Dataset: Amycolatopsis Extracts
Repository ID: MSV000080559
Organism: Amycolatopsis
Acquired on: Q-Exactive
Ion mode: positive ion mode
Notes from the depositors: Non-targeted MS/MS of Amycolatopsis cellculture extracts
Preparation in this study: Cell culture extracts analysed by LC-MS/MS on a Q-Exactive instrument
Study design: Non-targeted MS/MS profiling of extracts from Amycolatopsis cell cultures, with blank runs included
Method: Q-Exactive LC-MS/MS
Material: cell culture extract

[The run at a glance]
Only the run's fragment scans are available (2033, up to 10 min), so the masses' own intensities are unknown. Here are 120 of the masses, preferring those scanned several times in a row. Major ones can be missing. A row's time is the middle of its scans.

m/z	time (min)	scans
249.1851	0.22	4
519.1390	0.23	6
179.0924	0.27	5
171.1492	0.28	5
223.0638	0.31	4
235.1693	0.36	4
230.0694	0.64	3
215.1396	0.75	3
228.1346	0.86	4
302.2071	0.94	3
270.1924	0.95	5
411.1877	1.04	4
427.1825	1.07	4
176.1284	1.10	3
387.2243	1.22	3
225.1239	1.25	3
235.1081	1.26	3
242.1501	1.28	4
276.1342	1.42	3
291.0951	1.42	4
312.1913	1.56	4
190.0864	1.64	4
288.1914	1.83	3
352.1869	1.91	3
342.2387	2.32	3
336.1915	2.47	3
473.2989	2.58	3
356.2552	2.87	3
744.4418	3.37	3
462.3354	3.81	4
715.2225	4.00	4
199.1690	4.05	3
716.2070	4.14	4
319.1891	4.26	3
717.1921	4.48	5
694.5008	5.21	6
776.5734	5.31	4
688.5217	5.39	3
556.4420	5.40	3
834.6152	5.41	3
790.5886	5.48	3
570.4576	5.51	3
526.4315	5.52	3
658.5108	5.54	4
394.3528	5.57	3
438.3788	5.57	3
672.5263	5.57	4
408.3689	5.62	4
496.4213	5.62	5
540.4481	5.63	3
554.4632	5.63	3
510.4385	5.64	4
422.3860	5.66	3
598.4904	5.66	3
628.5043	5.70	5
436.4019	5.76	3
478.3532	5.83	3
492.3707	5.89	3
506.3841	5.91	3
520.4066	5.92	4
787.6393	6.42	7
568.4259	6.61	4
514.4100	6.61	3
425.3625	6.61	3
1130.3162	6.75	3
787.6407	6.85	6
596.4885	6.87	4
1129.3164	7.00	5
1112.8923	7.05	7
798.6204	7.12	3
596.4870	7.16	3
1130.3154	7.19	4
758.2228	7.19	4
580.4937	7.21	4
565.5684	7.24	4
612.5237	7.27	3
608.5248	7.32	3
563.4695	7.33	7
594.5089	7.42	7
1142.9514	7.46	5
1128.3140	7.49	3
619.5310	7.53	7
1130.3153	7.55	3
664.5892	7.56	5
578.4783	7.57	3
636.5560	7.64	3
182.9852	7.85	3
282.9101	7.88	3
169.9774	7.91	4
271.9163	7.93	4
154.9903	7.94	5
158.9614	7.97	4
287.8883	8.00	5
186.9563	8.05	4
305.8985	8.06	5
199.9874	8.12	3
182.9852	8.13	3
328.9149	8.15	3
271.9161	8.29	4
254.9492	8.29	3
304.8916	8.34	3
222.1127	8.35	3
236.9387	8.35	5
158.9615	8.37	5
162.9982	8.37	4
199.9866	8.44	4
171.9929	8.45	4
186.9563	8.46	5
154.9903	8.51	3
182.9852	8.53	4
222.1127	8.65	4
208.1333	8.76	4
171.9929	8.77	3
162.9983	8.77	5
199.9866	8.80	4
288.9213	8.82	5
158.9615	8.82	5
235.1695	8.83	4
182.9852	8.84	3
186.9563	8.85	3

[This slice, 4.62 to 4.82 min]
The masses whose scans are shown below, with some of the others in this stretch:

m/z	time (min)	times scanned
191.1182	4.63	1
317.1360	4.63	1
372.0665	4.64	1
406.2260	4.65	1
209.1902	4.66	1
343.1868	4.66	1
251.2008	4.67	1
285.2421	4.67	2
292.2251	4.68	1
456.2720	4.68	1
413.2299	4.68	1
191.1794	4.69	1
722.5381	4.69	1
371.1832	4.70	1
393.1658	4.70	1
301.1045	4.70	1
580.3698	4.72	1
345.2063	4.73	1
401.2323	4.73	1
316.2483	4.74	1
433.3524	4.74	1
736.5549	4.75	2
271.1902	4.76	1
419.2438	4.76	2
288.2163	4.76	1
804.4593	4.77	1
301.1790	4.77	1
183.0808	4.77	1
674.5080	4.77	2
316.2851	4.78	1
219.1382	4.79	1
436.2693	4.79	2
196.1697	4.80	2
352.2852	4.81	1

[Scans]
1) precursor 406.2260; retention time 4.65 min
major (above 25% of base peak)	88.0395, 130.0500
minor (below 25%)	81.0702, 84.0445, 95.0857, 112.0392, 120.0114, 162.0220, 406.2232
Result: By mass alone: 130.0500 C5H8NO3+, 112.0392 C5H6NO2+, 88.0395 C3H6NO2+, 84.0445 C4H6NO+. Ranked ion formulas (unconfirmed): C19H36NO6S+ 0.41. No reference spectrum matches.

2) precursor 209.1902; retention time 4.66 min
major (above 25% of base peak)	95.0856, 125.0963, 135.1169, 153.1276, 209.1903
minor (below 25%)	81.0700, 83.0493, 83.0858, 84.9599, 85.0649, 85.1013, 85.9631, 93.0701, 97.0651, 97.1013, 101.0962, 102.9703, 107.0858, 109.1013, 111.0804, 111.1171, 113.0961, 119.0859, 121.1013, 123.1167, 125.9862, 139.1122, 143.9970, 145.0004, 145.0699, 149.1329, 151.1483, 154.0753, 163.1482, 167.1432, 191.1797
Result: Ion formula C14H25O+; adduct and structure open.
Peak assignments: 81.0700 = C6H9+ loss of C8H16O; 83.0493 = C5H7O+ loss of C9H18; 83.0858 = C6H11+ loss of C8H14O; 85.0649 = C5H9O+ loss of C9H16; 85.1013 = C6H13+ loss of C8H12O; 93.0701 = C7H9+ loss of C7H16O; 95.0856 = C7H11+ loss of C7H14O; 97.0651 = C6H9O+ loss of C8H16; 97.1013 = C7H13+ loss of C7H12O; 107.0858 = C8H11+ loss of C6H14O; 109.1013 = C8H13+ loss of C6H12O; 111.0804 = C7H11O+ loss of C7H14; 111.1171 = C8H15+ loss of C6H10O; 121.1013 = C9H13+ loss of C5H12O; 123.1167 = C9H15+ loss of C5H10O; 125.0963 = C8H13O+ loss of C6H12; 135.1169 = C10H15+ loss of C4H10O; 139.1122 = C9H15O+ loss of C5H10; 149.1329 = C11H17+ loss of C3H8O; 151.1483 = C11H19+ loss of C3H6O; 153.1276 = C10H17O+ loss of C4H8; 167.1432 = C11H19O+ loss of C3H6; 191.1797 = C14H23+ loss of H2O; 209.1903 = C14H25O+ (precursor)

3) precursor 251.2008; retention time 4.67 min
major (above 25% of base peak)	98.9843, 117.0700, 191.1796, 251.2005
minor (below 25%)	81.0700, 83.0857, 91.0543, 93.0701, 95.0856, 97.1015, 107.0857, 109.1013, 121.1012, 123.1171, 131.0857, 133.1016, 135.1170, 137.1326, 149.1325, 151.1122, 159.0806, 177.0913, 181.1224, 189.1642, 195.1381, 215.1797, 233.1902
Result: [M+H]+ of C16H26O2. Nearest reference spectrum Sclareolide, CC1(C)CCCC2(C)C1CCC1(C)OC(=O)CC12; the fit is partial, so an isomer is as likely.
Peak assignments: 81.0700 = C6H9+ loss of C10H18O2; 83.0857 = C6H11+ loss of C10H16O2; 93.0701 = C7H9+ loss of C9H18O2; 95.0856 = C7H11+ loss of C9H16O2; 97.1015 = C7H13+ loss of C9H14O2; 107.0857 = C8H11+ loss of C8H16O2; 109.1013 = C8H13+ loss of C8H14O2; 121.1012 = C9H13+ loss of C7H14O2; 123.1171 = C9H15+ loss of C7H12O2; 133.1016 = C10H13+ loss of C6H14O2; 135.1170 = C10H15+ loss of C6H12O2; 137.1326 = C10H17+ loss of C6H10O2; 149.1325 = C11H17+ loss of C5H10O2; 151.1122 = C10H15O+ loss of C6H12O; 181.1224 = C11H17O2+ loss of C5H10; 189.1642 = C14H21+ loss of C2H6O2; 191.1796 = C14H23+ loss of C2H4O2; 195.1381 = C12H19O2+ loss of C4H8; 215.1797 = C16H23+ loss of 2 H2O; 233.1902 = C16H25O+ loss of H2O; 251.2005 = C16H27O2+ (precursor)

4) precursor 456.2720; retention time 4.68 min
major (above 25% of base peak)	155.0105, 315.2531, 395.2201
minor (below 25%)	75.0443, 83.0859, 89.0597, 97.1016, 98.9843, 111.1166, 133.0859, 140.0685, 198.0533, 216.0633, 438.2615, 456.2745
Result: C20H43NO8P+; most likely C20H42NO8P as [M+H]+. No structure assigned. Likely class: Glycerophospholipids.
Peak assignments: 75.0443 = C3H7O2+; 83.0859 = C6H11+; 89.0597 = C4H9O2+; 97.1016 = C7H13+; 98.9843 = H4O4P+; 155.0105 = C3H8O5P+; 315.2531 = C18H35O4+ loss of C2H8NO4P; 395.2201 = C18H36O7P+ loss of C2H7NO; 438.2615 = C20H41NO7P+ loss of H2O; 456.2745 = C20H43NO8P+ (precursor)

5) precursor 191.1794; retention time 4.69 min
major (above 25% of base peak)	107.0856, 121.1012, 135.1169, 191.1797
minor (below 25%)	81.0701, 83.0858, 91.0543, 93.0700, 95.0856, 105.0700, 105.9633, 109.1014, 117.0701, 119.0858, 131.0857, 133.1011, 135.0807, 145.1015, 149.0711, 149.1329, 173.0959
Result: Ion formula C14H23+; adduct and structure open.
Peak assignments: 83.0858 = C6H11+ loss of C8H12; 91.0543 = C7H7+ loss of C7H16; 93.0700 = C7H9+ loss of C7H14; 95.0856 = C7H11+ loss of C7H12; 107.0856 = C8H11+ loss of C6H12; 109.1014 = C8H13+ loss of C6H10; 119.0858 = C9H11+ loss of C5H12; 121.1012 = C9H13+ loss of C5H10; 135.1169 = C10H15+ loss of C4H8; 149.1329 = C11H17+ loss of C3H6; 191.1797 = C14H23+ (precursor)

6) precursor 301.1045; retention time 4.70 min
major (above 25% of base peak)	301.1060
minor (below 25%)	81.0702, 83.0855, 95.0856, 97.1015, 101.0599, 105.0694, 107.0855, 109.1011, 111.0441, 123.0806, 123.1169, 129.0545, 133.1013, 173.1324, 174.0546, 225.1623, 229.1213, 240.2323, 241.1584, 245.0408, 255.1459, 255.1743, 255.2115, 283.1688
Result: Precursor loses C4H8 to 245.0408. By mass alone: 173.1324 C13H17+, 133.1013 C10H13+, 123.1169 C9H15+, 123.0806 C8H11O+, 109.1011 C8H13+, 107.0855 C8H11+, 105.0694 C8H9+, 97.1015 C7H13+, 95.0856 C7H11+, 83.0855 C6H11+, 81.0702 C6H9+. Formula: undetermined. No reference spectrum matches.

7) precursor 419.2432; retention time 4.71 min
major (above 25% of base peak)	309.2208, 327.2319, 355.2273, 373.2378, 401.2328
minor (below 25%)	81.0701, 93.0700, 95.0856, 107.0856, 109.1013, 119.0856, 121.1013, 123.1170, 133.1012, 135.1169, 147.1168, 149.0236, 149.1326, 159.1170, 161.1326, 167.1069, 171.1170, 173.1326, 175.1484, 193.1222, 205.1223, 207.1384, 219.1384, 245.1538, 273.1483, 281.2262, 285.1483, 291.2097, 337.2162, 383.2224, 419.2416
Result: Ion formula C24H35O6+; adduct and structure open.
Peak assignments: 95.0856 = C7H11+; 107.0856 = C8H11+; 109.1013 = C8H13+; 119.0856 = C9H11+; 121.1013 = C9H13+; 135.1169 = C10H15+; 147.1168 = C11H15+; 149.1326 = C11H17+; 159.1170 = C12H15+; 161.1326 = C12H17+; 173.1326 = C13H17+; 175.1484 = C13H19+; 193.1222 = C12H17O2+; 219.1384 = C14H19O2+; 273.1483 = C17H21O3+ loss of C7H14O3; 281.2262 = C21H29+ loss of C3H6O6; 309.2208 = C22H29O+ loss of C2H6O5; 327.2319 = C22H31O2+ loss of C2H4O4; 337.2162 = C23H29O2+; 355.2273 = C23H31O3+ loss of CH2O2 + H2O; 373.2378 = C23H33O4+ loss of CH2O2; 383.2224 = C24H31O4+ loss of 2 H2O; 401.2328 = C24H33O5+ loss of H2O; 419.2416 = C24H35O6+ (precursor)

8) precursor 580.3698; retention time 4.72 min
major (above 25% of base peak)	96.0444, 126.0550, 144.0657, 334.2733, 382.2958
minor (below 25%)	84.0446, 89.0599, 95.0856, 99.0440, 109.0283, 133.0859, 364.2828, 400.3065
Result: C28H54NO11+; most likely C28H53NO11 as [M+H]+. No structure assigned.
Structure candidates for C28H53NO11 [M+H]+, most likely first: 9% CCCCCCCCCCCCCCCC(=O)NC1C(OC2OC(CO)C(O)C(O)C2O)OC(CO)C(O)C1O (in silico); 7% CCCCCCCCCCCCCCCC(=O)NC1C(O)OC(CO)C(OC2OC(CO)C(O)C(O)C2O)C1O (in silico); 3% CCCCCCCCCCCCCCCC(=O)NC1C(OC2C(O)C(O)C(O)C(O)C2O)OC(CO)C(O)C1O (in silico); 81% none of these
Peak assignments: 84.0446 = C4H6NO+; 96.0444 = C5H6NO+; 126.0550 = C6H8NO2+; 144.0657 = C6H10NO3+; 382.2958 = C22H40NO4+ loss of C6H14O7; 400.3065 = C22H42NO5+ loss of C6H12O6

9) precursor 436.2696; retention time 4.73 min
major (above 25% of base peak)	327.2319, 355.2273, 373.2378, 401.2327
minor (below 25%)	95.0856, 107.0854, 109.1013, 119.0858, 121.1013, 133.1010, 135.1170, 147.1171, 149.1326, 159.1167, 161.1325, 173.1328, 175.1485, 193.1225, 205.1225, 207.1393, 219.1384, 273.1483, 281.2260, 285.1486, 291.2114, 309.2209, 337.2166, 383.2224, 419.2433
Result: [M+NH4]+ of C24H34O6; a weak lead is CC(C)C1=CC23CCC4C(C)(C(=O)O)CCCC4(C)C2CC1C(C(=O)O)C3C(=O)O or something close to it.
Structure candidates for C24H34O6 [M+NH4]+, most likely first: 36% CC(C)C1=CC23CCC4C(C)(C(=O)O)CCCC4(C)C2CC1C(C(=O)O)C3C(=O)O; 6% CC(C)C1=CC23CCC4C(C)(C(=O)O)CCCC4(C)C2CC1C(OC=O)C3C(=O)O; 4% CC(C)C12C=C3C(CC4C(C)(C(=O)O)CCCC4(C)C3CC1)C(C(=O)O)C2C(=O)O; 54% none of these
Peak assignments: 95.0856 = C7H11+; 121.1013 = C9H13+; 147.1171 = C11H15+; 193.1225 = C12H17O2+; 219.1384 = C14H19O2+; 273.1483 = C17H21O3+ loss of C7H17NO3; 281.2260 = C21H29+ loss of C3H9NO6; 309.2209 = C22H29O+; 327.2319 = C22H31O2+ loss of C2H7NO4; 337.2166 = C23H29O2+; 355.2273 = C23H31O3+; 373.2378 = C23H33O4+ loss of CH5NO2; 383.2224 = C24H31O4+ loss of 2 H2O + NH3; 401.2327 = C24H33O5+ loss of H2O + NH3; 419.2433 = C24H35O6+ loss of NH3

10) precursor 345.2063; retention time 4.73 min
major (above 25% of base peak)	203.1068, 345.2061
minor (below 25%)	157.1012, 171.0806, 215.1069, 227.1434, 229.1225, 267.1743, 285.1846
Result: C21H29O4+; most likely C21H28O4 as [M+H]+. No structure assigned.
Structure candidates for C21H28O4 [M+H]+, most likely first: 38% Methyl 15-hydroxy-7-oxodehydroabietate, COC(=O)C1(C)CCCC2(C)c3ccc(C(C)(C)O)cc3C(=O)CC12; 27% COC(=O)C1(C)CCCC2(C)c3cc(OC)c(C(C)=O)cc3CCC12; 5% COC(=O)C1(C)CCCC2(C)c3cc(O)c(C(C)C)cc3C(=O)CC12; 30% none of these
Peak assignments: 171.0806 = C12H11O+ loss of C9H18O3; 203.1068 = C13H15O2+ loss of C8H14O2; 215.1069 = C14H15O2+ loss of C7H14O2; 227.1434 = C16H19O+ loss of C5H10O3; 285.1846 = C19H25O2+ loss of C2H4O2; 345.2061 = C21H29O4+ (precursor)

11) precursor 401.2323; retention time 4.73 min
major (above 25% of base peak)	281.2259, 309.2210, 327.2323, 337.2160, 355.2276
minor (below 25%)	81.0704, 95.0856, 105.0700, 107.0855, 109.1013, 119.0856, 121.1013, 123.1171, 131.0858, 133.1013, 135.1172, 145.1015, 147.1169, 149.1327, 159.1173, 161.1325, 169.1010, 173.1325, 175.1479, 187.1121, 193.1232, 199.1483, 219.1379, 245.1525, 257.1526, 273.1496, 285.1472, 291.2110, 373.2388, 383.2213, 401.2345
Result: Elutes with scan 9, and the two masses fit one molecule, C24H34O6, as [M+NH4]+ there and [M+H-H2O]+ here. That would make the ion C24H33O5+.
Peak assignments: 95.0856 = C7H11+; 105.0700 = C8H9+; 107.0855 = C8H11+; 109.1013 = C8H13+; 119.0856 = C9H11+; 121.1013 = C9H13+; 123.1171 = C9H15+; 131.0858 = C10H11+; 133.1013 = C10H13+; 135.1172 = C10H15+; 145.1015 = C11H13+; 147.1169 = C11H15+; 149.1327 = C11H17+; 159.1173 = C12H15+; 161.1325 = C12H17+; 173.1325 = C13H17+; 175.1479 = C13H19+; 193.1232 = C12H17O2+; 219.1379 = C14H19O2+ loss of C10H14O3; 245.1525 = C16H21O2+ loss of C8H12O3; 273.1496 = C17H21O3+ loss of C7H12O2; 281.2259 = C21H29+ loss of C3H4O5; 291.2110 = C22H27+ loss of C2H6O5; 309.2210 = C22H29O+ loss of C2H4O4; 327.2323 = C22H31O2+ loss of C2H2O3; 337.2160 = C23H29O2+ loss of CH2O2 + H2O; 355.2276 = C23H31O3+ loss of CH2O2; 373.2388 = C23H33O4+ loss of CO; 401.2345 = C24H33O5+ (precursor)

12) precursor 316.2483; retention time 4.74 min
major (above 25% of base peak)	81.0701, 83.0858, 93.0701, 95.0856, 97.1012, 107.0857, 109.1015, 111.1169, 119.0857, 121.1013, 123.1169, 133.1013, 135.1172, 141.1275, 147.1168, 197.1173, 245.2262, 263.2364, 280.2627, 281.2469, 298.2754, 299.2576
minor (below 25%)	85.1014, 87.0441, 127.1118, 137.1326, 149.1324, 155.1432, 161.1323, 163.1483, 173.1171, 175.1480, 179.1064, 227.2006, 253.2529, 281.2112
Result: Precursor loses H2O + NH3 to 281.2112. By mass alone: 137.1326 C10H17+, 123.1169 C9H15+, 111.1169 C8H15+, 109.1015 C8H13+, 107.0857 C8H11+, 97.1012 C7H13+, 95.0856 C7H11+, 93.0701 C7H9+, 87.0441 C4H7O2+, 85.1014 C6H13+, 83.0858 C6H11+, 81.0701 C6H9+. Ranked ion formulas (unconfirmed): C17H34NO4+ 0.18. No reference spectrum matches.

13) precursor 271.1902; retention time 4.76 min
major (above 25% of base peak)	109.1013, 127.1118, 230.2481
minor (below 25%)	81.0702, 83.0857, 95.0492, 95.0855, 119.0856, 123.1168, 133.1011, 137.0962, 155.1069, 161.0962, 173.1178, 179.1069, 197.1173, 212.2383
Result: Best ion formula, uncertain: C15H27O4+. Much of the strong signal is not assigned to this ion.

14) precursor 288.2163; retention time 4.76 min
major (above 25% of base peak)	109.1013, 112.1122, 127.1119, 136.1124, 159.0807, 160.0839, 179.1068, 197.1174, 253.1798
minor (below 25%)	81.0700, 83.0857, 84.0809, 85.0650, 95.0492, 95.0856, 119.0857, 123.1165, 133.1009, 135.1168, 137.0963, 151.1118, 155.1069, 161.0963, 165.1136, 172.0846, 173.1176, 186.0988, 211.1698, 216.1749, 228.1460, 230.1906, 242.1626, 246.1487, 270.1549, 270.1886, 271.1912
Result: Ion formula C15H30NO4+; adduct and structure open.
Peak assignments: 81.0700 = C6H9+; 84.0809 = C5H10N+; 95.0492 = C6H7O+; 95.0856 = C7H11+ loss of C8H19NO4; 109.1013 = C8H13+ loss of C7H17NO4; 112.1122 = C7H14N+ loss of C8H16O4; 119.0857 = C9H11+; 123.1165 = C9H15+ loss of C6H15NO4; 127.1119 = C8H15O+ loss of C7H15NO3; 133.1009 = C10H13+; 136.1124 = C9H14N+; 137.0963 = C9H13O+; 151.1118 = C10H15O+; 155.1069 = C9H15O2+ loss of C6H15NO2; 173.1176 = C9H17O3+ loss of C6H13NO; 216.1749 = C15H22N+; 253.1798 = C15H25O3+ loss of H2O + NH3; 271.1912 = C15H27O4+ loss of NH3

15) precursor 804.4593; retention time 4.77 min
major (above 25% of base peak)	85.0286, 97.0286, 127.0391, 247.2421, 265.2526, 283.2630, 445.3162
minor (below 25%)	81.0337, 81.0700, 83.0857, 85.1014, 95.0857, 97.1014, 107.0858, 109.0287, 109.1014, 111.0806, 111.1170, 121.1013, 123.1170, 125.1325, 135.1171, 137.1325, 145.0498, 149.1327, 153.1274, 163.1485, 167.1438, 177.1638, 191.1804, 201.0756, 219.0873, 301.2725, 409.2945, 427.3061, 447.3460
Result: C36H70NO18+; most likely C36H66O18 as [M+NH4]+. No structure assigned.
Peak assignments: 81.0700 = C6H9+; 83.0857 = C6H11+; 85.0286 = C4H5O2+; 85.1014 = C6H13+; 95.0857 = C7H11+; 97.0286 = C5H5O2+; 97.1014 = C7H13+; 107.0858 = C8H11+; 109.0287 = C6H5O2+; 109.1014 = C8H13+; 111.0806 = C7H11O+; 111.1170 = C8H15+; 121.1013 = C9H13+; 123.1170 = C9H15+; 127.0391 = C6H7O3+; 135.1171 = C10H15+; 145.0498 = C6H9O4+; 149.1327 = C11H17+; 153.1274 = C10H17O+; 163.1485 = C12H19+; 167.1438 = C11H19O+; 177.1638 = C13H21+; 191.1804 = C14H23+; 201.0756 = C9H13O5+; 247.2421 = C18H31+; 265.2526 = C18H33O+; 283.2630 = C18H35O2+; 301.2725 = C18H37O3+; 409.2945 = C24H41O5+; 427.3061 = C24H43O6+; 445.3162 = C24H45O7+

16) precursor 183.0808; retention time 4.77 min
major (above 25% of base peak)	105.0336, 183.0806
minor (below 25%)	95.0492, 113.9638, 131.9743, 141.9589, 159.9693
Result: C13H10O, seen as [M+H]+; assigned to Benzophenone, O=C(c1ccccc1)c1ccccc1. Likely class: Benzene and substituted derivatives.
Structure candidates for C13H10O [M+H]+, most likely first: 94% Benzophenone, O=C(c1ccccc1)c1ccccc1; 6% none of these
Peak assignments: 105.0336 = C7H5O+ benzoyl; 183.0806 = C13H11O+ (precursor)

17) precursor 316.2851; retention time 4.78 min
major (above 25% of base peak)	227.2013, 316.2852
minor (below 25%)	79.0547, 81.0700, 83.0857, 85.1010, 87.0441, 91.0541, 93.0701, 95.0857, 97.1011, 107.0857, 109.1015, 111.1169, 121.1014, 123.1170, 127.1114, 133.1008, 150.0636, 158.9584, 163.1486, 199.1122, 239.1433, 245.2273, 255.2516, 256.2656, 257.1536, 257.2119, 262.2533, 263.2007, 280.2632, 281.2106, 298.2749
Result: Ion formula C18H38NO3+; adduct and structure open.
Peak assignments: 79.0547 = C6H7+; 81.0700 = C6H9+; 83.0857 = C6H11+; 85.1010 = C6H13+; 87.0441 = C4H7O2+; 91.0541 = C7H7+; 93.0701 = C7H9+; 95.0857 = C7H11+; 97.1011 = C7H13+; 107.0857 = C8H11+; 109.1015 = C8H13+; 111.1169 = C8H15+; 121.1014 = C9H13+; 123.1170 = C9H15+; 127.1114 = C8H15O+ loss of C10H23NO2; 133.1008 = C10H13+; 163.1486 = C12H19+; 227.2013 = C14H27O2+ loss of C4H11NO; 245.2273 = C18H29+; 257.2119 = C15H29O3+ loss of C3H9N; 262.2533 = C18H32N+ loss of 3 H2O; 280.2632 = C18H34NO+ loss of 2 H2O; 298.2749 = C18H36NO2+ loss of H2O; 316.2852 = C18H38NO3+ (precursor)

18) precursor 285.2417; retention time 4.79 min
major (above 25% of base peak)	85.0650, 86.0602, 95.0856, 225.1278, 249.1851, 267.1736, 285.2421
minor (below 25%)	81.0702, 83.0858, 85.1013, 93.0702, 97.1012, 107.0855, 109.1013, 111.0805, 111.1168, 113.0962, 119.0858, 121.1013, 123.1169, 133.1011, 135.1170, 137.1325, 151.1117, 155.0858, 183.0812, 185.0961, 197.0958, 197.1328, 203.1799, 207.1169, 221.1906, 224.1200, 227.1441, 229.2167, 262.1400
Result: C17H33O3+; most likely C17H32O3 as [M+H]+. No structure assigned.

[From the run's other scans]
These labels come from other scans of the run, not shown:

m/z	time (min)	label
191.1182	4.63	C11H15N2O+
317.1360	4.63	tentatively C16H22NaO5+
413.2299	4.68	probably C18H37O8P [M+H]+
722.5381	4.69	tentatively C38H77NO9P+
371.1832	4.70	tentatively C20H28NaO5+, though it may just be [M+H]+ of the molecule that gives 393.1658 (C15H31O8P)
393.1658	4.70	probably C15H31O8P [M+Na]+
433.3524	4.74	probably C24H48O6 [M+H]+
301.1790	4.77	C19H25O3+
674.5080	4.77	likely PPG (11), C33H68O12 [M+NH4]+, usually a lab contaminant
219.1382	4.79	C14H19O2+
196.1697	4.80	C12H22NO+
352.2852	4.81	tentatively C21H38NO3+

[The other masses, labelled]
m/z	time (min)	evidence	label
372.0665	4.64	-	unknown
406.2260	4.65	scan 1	unknown
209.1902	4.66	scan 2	C14H25O+
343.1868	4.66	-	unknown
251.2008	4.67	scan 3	tentatively Sclareolide or an isomer, C16H26O2 [M+H]+
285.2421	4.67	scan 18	probably C17H32O3 [M+H]+
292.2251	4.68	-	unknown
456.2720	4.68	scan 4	probably C20H42NO8P [M+H]+
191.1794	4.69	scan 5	C14H23+
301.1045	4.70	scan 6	unknown
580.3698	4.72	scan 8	probably C28H53NO11 [M+H]+
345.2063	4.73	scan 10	probably C21H28O4 [M+H]+
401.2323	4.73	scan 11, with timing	probably [M+H-H2O]+ of the molecule that gives 436.2693 (C24H34O6)
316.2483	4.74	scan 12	unknown
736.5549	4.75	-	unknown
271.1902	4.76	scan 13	tentatively C15H27O4+ (the spectrum may be mixed)
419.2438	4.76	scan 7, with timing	probably [M+H]+ of the molecule that gives 436.2693 (C24H34O6)
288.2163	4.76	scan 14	C15H30NO4+
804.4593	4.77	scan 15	probably C36H66O18 [M+NH4]+
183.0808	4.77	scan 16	Benzophenone, C13H10O [M+H]+, usually a lab contaminant
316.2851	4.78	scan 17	C18H38NO3+
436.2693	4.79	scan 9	tentatively CC(C)C1=CC23CCC4C(C)(C(=O)O)CCCC4(C)C2CC1C(C(=O)O)C3C(=O)O or an isomer, C24H34O6 [M+NH4]+

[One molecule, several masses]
- At 4.79 min, 3 masses probably come from one molecule, tentatively CC(C)C1=CC23CCC4C(C)(C(=O)O)CCCC4(C)C2CC1C(C(=O)O)C3C(=O)O or an isomer (C24H34O6): 436.2693 [M+NH4]+, 419.2438 [M+H]+ and 401.2323 [M+H-H2O]+.